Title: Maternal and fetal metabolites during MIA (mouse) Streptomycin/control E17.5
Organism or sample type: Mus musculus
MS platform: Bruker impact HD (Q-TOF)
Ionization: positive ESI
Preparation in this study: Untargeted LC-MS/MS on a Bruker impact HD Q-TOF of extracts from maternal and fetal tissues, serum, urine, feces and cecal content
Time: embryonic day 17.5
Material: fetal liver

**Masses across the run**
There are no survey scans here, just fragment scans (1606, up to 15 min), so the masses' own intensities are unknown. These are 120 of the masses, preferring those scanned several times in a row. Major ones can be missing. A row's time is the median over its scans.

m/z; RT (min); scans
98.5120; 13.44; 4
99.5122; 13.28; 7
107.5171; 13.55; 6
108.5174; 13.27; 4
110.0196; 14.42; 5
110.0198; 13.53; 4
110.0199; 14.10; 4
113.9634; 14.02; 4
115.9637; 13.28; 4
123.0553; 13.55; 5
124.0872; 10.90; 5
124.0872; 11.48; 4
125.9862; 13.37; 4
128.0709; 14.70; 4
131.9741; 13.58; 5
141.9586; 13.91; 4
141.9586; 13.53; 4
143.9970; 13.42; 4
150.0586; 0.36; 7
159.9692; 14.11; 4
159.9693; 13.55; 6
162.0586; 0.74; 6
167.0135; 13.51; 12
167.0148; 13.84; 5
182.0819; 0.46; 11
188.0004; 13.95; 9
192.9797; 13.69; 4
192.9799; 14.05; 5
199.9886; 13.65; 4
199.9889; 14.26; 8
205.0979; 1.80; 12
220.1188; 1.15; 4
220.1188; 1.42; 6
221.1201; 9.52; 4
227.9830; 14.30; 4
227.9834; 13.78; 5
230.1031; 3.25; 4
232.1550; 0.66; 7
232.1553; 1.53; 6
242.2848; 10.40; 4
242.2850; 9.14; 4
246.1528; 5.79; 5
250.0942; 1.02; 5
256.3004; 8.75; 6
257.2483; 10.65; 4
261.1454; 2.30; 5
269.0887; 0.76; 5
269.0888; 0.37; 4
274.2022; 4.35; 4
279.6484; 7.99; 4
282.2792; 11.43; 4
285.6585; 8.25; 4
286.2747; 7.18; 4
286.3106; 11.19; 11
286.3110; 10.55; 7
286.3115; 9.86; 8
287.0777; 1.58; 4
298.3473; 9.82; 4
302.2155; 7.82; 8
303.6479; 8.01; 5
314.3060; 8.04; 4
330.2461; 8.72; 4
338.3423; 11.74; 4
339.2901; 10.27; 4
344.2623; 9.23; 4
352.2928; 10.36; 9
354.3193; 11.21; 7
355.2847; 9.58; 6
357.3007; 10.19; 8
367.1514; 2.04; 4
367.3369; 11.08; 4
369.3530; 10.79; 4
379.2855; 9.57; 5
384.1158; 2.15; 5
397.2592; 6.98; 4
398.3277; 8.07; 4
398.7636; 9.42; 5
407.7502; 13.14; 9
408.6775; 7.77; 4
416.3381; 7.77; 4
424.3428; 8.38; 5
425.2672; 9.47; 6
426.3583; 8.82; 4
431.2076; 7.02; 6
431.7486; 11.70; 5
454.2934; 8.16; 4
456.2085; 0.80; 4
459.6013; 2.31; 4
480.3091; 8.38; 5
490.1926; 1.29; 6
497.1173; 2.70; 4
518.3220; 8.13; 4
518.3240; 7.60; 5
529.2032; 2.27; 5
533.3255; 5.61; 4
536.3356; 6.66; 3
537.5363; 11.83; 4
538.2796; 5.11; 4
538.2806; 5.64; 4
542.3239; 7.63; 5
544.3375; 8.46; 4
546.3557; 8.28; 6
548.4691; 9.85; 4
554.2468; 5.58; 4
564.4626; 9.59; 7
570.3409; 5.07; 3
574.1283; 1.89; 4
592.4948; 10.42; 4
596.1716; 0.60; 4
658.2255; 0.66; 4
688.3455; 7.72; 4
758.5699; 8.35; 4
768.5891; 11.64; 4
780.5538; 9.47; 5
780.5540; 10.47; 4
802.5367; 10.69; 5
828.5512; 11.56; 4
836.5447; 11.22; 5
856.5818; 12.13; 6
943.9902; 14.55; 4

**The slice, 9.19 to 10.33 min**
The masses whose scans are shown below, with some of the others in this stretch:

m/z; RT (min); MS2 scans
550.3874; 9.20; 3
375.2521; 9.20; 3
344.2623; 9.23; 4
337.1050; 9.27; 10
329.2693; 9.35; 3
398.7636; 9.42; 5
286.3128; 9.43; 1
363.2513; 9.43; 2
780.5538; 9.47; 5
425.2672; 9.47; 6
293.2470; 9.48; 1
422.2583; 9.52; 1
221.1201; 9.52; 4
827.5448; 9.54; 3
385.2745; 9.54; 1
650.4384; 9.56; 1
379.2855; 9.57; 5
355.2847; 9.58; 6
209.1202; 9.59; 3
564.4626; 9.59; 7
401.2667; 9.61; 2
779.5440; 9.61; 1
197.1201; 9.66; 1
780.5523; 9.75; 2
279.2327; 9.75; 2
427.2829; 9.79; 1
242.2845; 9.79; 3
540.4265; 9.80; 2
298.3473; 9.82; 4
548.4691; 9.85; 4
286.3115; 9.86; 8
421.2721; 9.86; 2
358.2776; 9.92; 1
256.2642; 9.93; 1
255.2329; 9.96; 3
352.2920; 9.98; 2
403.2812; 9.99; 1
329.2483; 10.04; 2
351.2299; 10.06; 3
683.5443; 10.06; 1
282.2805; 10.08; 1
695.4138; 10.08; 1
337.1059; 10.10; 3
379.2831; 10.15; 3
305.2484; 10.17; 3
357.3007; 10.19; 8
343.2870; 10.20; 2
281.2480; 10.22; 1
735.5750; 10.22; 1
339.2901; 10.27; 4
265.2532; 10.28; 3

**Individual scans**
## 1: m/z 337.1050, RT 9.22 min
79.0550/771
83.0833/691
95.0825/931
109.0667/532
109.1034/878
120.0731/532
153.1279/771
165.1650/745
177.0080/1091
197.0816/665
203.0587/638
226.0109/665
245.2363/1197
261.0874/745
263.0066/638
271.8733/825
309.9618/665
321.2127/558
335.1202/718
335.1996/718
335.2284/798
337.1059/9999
Low-mass fragments fit 79.0550 C6H7+.

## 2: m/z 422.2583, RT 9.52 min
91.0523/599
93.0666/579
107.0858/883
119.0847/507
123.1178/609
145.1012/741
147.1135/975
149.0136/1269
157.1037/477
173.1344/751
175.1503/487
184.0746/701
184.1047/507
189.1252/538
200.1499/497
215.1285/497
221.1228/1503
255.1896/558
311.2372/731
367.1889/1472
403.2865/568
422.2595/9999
Low-mass fragments fit 145.1012 C11H13+, 123.1178 C9H15+, 107.0858 C8H11+.

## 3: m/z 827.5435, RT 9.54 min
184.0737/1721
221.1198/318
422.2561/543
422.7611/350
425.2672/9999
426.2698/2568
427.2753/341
The ion is C50H76NaO8+.

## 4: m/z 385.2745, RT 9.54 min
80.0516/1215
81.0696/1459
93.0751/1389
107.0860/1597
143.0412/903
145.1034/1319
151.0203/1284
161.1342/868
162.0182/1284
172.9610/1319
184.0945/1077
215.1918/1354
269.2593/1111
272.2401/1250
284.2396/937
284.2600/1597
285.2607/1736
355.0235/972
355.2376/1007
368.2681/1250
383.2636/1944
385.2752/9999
Best ion formula, uncertain: C25H37O3+. Another ion of the same compound would help confirm this. Much of the strong signal is not assigned to this ion.

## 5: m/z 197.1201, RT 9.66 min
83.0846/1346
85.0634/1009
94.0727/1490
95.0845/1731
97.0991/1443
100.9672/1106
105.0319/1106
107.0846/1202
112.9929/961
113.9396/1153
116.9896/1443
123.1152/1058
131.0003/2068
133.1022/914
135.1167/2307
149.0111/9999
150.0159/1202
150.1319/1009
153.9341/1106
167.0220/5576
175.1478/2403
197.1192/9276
Low-mass fragments fit 133.1022 C10H13+.

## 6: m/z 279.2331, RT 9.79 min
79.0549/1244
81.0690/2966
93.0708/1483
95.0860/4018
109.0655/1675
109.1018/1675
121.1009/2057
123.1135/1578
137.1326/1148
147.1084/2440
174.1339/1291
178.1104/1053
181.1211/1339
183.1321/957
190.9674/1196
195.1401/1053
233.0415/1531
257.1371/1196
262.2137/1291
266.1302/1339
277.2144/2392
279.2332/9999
C18H31O2+; most likely C18H30O2 as [M+H]+. No structure assigned.

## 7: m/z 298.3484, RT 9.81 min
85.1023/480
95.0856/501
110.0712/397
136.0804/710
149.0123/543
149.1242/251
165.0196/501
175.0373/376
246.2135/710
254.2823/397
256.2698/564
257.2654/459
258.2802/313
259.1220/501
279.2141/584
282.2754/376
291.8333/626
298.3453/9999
Best ion formula, uncertain: C20H44N+. A better scan would help confirm this.

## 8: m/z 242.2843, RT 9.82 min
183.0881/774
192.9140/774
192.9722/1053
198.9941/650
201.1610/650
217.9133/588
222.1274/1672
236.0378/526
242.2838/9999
Best ion formula, uncertain: C16H36N+.

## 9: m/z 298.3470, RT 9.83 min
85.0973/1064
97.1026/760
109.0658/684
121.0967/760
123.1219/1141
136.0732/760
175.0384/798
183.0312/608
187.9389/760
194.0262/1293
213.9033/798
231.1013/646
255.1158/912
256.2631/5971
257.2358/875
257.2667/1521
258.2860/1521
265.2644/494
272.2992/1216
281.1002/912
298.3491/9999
Best ion formula, uncertain: C20H44N+. A better scan would help confirm this. Much of the strong signal is not assigned to this ion.

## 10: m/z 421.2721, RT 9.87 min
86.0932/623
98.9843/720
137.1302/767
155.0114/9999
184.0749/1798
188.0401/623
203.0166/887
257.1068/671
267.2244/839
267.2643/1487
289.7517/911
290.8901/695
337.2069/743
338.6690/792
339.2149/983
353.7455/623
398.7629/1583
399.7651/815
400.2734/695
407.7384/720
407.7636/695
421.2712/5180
Best ion formula, uncertain: C21H42O6P+.
Peaks:
98.9843 H4O4P+
421.2712 precursor
Structure candidates for C21H41O6P [M+H]+, most likely first:
CPA(18:0/0:0), CCCCCCCCCCCCCCCCCC(=O)OCC1COP(=O)(O)O1, p=21%
CCCCCCCC=CCCCCCCCCC1OCC(COP(=O)(O)O)O1, p=9%
CCCCCCCCC=CCCCCCCCC1OCC(COP(=O)(O)O)O1, p=4%
other, p=66%

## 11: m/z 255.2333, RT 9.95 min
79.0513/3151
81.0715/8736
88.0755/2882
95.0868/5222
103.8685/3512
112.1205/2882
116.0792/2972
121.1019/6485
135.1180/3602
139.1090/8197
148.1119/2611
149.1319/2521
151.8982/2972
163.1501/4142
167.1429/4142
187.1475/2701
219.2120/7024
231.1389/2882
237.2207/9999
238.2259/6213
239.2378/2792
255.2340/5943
Best ion formula, uncertain: C16H31O2+.

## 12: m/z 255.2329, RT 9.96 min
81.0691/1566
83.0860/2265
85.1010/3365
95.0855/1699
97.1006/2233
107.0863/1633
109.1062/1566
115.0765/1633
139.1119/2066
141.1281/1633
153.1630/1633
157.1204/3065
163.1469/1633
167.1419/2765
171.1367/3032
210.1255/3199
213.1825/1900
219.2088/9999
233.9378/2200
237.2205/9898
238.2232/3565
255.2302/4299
A weak lead: FA 16:1, C16H30O2, [M+H]+.
Peaks:
81.0691 C6H9+ (loss of C10H22O2)
83.0860 C6H11+ (loss of C10H20O2)
85.1010 C6H13+ (loss of C10H18O2)
95.0855 C7H11+ (loss of C9H20O2)
97.1006 C7H13+ (loss of C9H18O2)
107.0863 C8H11+
115.0765 C6H11O2+ (loss of C10H20)
139.1119 C9H15O+ (loss of C7H16O)
141.1281 C9H17O+ (loss of C7H14O)
153.1630 C11H21+ (loss of C5H10O2)
167.1419 C11H19O+ (loss of C5H12O)
171.1367 C10H19O2+ (loss of C6H12)
219.2088 C16H27+ (loss of 2 H2O)
237.2205 C16H29O+ (loss of H2O)
255.2302 precursor

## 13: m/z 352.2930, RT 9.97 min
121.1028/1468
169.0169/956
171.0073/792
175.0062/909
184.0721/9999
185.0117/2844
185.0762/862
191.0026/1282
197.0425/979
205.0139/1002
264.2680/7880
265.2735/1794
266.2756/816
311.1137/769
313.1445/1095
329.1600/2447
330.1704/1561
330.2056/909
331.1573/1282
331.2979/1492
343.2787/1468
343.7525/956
No confident match or formula.

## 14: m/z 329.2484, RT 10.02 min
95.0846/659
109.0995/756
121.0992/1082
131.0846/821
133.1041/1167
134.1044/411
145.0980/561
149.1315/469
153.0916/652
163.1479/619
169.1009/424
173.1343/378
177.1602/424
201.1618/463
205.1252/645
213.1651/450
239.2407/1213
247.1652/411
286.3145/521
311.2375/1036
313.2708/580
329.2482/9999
The ion is C22H33O2+.

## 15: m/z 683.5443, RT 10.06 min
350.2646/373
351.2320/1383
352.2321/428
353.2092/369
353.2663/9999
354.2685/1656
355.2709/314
The ion is C38H76NaO8+.

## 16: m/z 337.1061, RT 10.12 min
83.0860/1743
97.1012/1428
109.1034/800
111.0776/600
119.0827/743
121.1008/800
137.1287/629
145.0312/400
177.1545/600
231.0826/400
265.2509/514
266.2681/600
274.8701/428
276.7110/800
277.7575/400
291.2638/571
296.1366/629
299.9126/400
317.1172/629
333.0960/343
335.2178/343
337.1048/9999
Low-mass fragments fit 97.1012 C7H13+, 83.0860 C6H11+.

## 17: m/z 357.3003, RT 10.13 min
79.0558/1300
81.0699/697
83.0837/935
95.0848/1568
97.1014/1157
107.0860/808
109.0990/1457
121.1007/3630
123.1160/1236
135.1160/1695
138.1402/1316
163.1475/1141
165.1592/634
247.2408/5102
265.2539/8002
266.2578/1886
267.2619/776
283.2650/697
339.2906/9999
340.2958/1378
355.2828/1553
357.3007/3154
Probably MG 18:1, C21H40O4, as [M+H]+.
Peaks:
81.0699 C6H9+
95.0848 C7H11+
97.1014 C7H13+
107.0860 C8H11+
121.1007 C9H13+
123.1160 C9H15+
135.1160 C10H15+
163.1475 C12H19+
247.2408 C18H31+
265.2539 C18H33O+ (loss of C3H8O3)
283.2650 C18H35O2+ (loss of C3H6O2)
339.2906 C21H39O3+ (loss of H2O)
357.3007 precursor

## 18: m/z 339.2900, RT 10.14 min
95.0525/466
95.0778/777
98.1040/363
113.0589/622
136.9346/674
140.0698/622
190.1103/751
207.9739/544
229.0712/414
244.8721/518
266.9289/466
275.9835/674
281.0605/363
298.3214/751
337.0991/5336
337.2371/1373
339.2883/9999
Appears at about the same time as scan 17, and the two masses fit one molecule, C21H40O4, as [M+H]+ there and [M+H-H2O]+ here. So this ion is probably C21H39O3+.

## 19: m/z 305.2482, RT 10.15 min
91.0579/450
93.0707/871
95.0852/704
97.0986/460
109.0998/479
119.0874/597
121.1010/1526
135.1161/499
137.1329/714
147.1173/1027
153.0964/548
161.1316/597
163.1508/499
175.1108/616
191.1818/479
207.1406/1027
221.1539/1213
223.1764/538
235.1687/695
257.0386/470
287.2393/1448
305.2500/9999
The ion is C20H33O2+.
Peaks:
93.0707 C7H9+
95.0852 C7H11+
109.0998 C8H13+ (loss of C12H20O2)
121.1010 C9H13+ (loss of C11H20O2)
135.1161 C10H15+ (loss of C10H18O2)
137.1329 C10H17+ (loss of C10H16O2)
147.1173 C11H15+ (loss of C9H18O2)
161.1316 C12H17+ (loss of C8H16O2)
175.1108 C12H15O+ (loss of C8H18O)
221.1539 C14H21O2+ (loss of C6H12)
235.1687 C15H23O2+ (loss of C5H10)
287.2393 C20H31O+ (loss of H2O)
305.2500 precursor

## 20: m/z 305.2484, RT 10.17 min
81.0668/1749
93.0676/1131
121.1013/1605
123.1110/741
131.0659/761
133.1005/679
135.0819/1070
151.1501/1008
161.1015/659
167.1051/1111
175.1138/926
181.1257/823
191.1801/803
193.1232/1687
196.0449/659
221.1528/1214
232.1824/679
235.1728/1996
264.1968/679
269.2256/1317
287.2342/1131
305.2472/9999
The ion is C20H33O2+.

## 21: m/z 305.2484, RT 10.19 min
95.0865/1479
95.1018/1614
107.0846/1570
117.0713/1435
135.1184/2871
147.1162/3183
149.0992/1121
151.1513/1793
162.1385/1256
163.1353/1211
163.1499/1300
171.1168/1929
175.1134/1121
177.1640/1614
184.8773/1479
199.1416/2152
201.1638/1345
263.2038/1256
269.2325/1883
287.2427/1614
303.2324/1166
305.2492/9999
The ion is C20H33O2+. Much of the strong signal is not assigned to this ion.

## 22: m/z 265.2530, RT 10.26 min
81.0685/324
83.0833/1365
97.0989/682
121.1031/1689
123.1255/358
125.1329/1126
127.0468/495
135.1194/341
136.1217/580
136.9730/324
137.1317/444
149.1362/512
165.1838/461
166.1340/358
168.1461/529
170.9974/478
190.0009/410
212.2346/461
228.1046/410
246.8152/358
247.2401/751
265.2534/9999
The ion is C18H33O+. May be an in-source fragment.

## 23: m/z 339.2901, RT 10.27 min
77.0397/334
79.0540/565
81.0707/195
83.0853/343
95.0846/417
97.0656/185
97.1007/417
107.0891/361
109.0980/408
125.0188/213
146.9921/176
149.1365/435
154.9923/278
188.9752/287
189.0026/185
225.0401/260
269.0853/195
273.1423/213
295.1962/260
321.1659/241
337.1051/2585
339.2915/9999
Comes out with scan 17, and together they fit one molecule, C21H40O4, as [M+H]+ there and [M+H-H2O]+ here. So this ion is probably C21H39O3+.

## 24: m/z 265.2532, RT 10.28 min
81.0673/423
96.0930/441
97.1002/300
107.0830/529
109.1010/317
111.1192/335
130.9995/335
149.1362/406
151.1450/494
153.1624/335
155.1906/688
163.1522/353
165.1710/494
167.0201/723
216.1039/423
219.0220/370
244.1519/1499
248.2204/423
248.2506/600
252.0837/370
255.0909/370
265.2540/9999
The ion is C18H33O+. A better scan would help confirm this.

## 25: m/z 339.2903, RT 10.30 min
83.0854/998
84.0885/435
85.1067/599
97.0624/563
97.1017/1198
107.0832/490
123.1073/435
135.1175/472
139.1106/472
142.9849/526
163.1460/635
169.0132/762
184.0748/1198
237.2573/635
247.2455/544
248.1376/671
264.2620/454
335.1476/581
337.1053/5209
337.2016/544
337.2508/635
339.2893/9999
Comes out with scan 17, and together they fit one molecule, C21H40O4, as [M+H]+ there and [M+H-H2O]+ here. So this ion is probably C21H39O3+.

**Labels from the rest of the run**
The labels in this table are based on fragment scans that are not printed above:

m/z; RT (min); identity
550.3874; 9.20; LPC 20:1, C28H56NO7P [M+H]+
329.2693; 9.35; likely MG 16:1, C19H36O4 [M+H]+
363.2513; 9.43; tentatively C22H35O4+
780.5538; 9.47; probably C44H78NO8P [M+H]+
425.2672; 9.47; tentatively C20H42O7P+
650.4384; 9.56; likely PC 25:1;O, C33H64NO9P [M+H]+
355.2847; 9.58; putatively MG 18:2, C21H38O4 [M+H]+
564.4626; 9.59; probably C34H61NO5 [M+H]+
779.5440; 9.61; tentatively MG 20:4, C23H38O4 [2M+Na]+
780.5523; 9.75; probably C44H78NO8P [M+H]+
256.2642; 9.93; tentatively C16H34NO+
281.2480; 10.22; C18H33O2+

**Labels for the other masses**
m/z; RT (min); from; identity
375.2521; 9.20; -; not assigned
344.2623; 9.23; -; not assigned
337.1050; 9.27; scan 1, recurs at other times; not assigned (perhaps background, or a peak's tail)
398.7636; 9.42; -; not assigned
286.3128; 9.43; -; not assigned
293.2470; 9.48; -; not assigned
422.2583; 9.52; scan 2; not assigned
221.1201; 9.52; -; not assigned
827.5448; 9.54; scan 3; C50H76NaO8+
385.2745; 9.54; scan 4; tentatively C25H37O3+ (the spectrum may be mixed)
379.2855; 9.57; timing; probably [M+H]+ of the molecule that gives 779.5440 (tentatively MG 20:4)
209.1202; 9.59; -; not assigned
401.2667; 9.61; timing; probably [M+Na]+ of the molecule that gives 779.5440 (tentatively MG 20:4)
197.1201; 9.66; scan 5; not assigned
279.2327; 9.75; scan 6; probably C18H30O2 [M+H]+
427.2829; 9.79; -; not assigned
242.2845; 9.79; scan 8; tentatively C16H36N+
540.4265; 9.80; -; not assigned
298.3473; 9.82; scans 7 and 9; tentatively C20H44N+
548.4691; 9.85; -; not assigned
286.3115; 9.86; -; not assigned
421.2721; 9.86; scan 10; tentatively C21H42O6P+
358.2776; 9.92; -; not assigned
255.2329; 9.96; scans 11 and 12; tentatively FA 16:1, C16H30O2 [M+H]+
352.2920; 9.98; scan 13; not assigned
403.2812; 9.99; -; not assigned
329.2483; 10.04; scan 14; probably C22H33O2+
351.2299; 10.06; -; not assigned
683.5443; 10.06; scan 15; C38H76NaO8+
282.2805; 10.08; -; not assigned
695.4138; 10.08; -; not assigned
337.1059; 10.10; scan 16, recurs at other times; not assigned (perhaps background, or a peak's tail)
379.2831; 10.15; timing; probably [M+Na]+ of the molecule that gives 357.3007 (likely MG 18:1)
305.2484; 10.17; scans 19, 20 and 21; C20H33O2+
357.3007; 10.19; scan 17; likely MG 18:1, C21H40O4 [M+H]+
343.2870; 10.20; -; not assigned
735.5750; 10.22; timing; probably [2M+Na]+ of the molecule that gives 357.3007 (likely MG 18:1)
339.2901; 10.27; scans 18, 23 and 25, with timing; probably [M+H-H2O]+ of the molecule that gives 357.3007 (likely MG 18:1)
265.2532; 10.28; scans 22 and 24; probably C18H33O+

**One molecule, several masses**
- At 9.61 min, 3 masses probably come from one molecule, tentatively MG 20:4 (C23H38O4): 779.5440 [2M+Na]+, 379.2855 [M+H]+ and 401.2667 [M+Na]+.
- At 10.19 min, 4 masses probably come from one molecule, likely MG 18:1 (C21H40O4): 357.3007 [M+H]+, 379.2831 [M+Na]+, 339.2901 [M+H-H2O]+ and 735.5750 [2M+Na]+.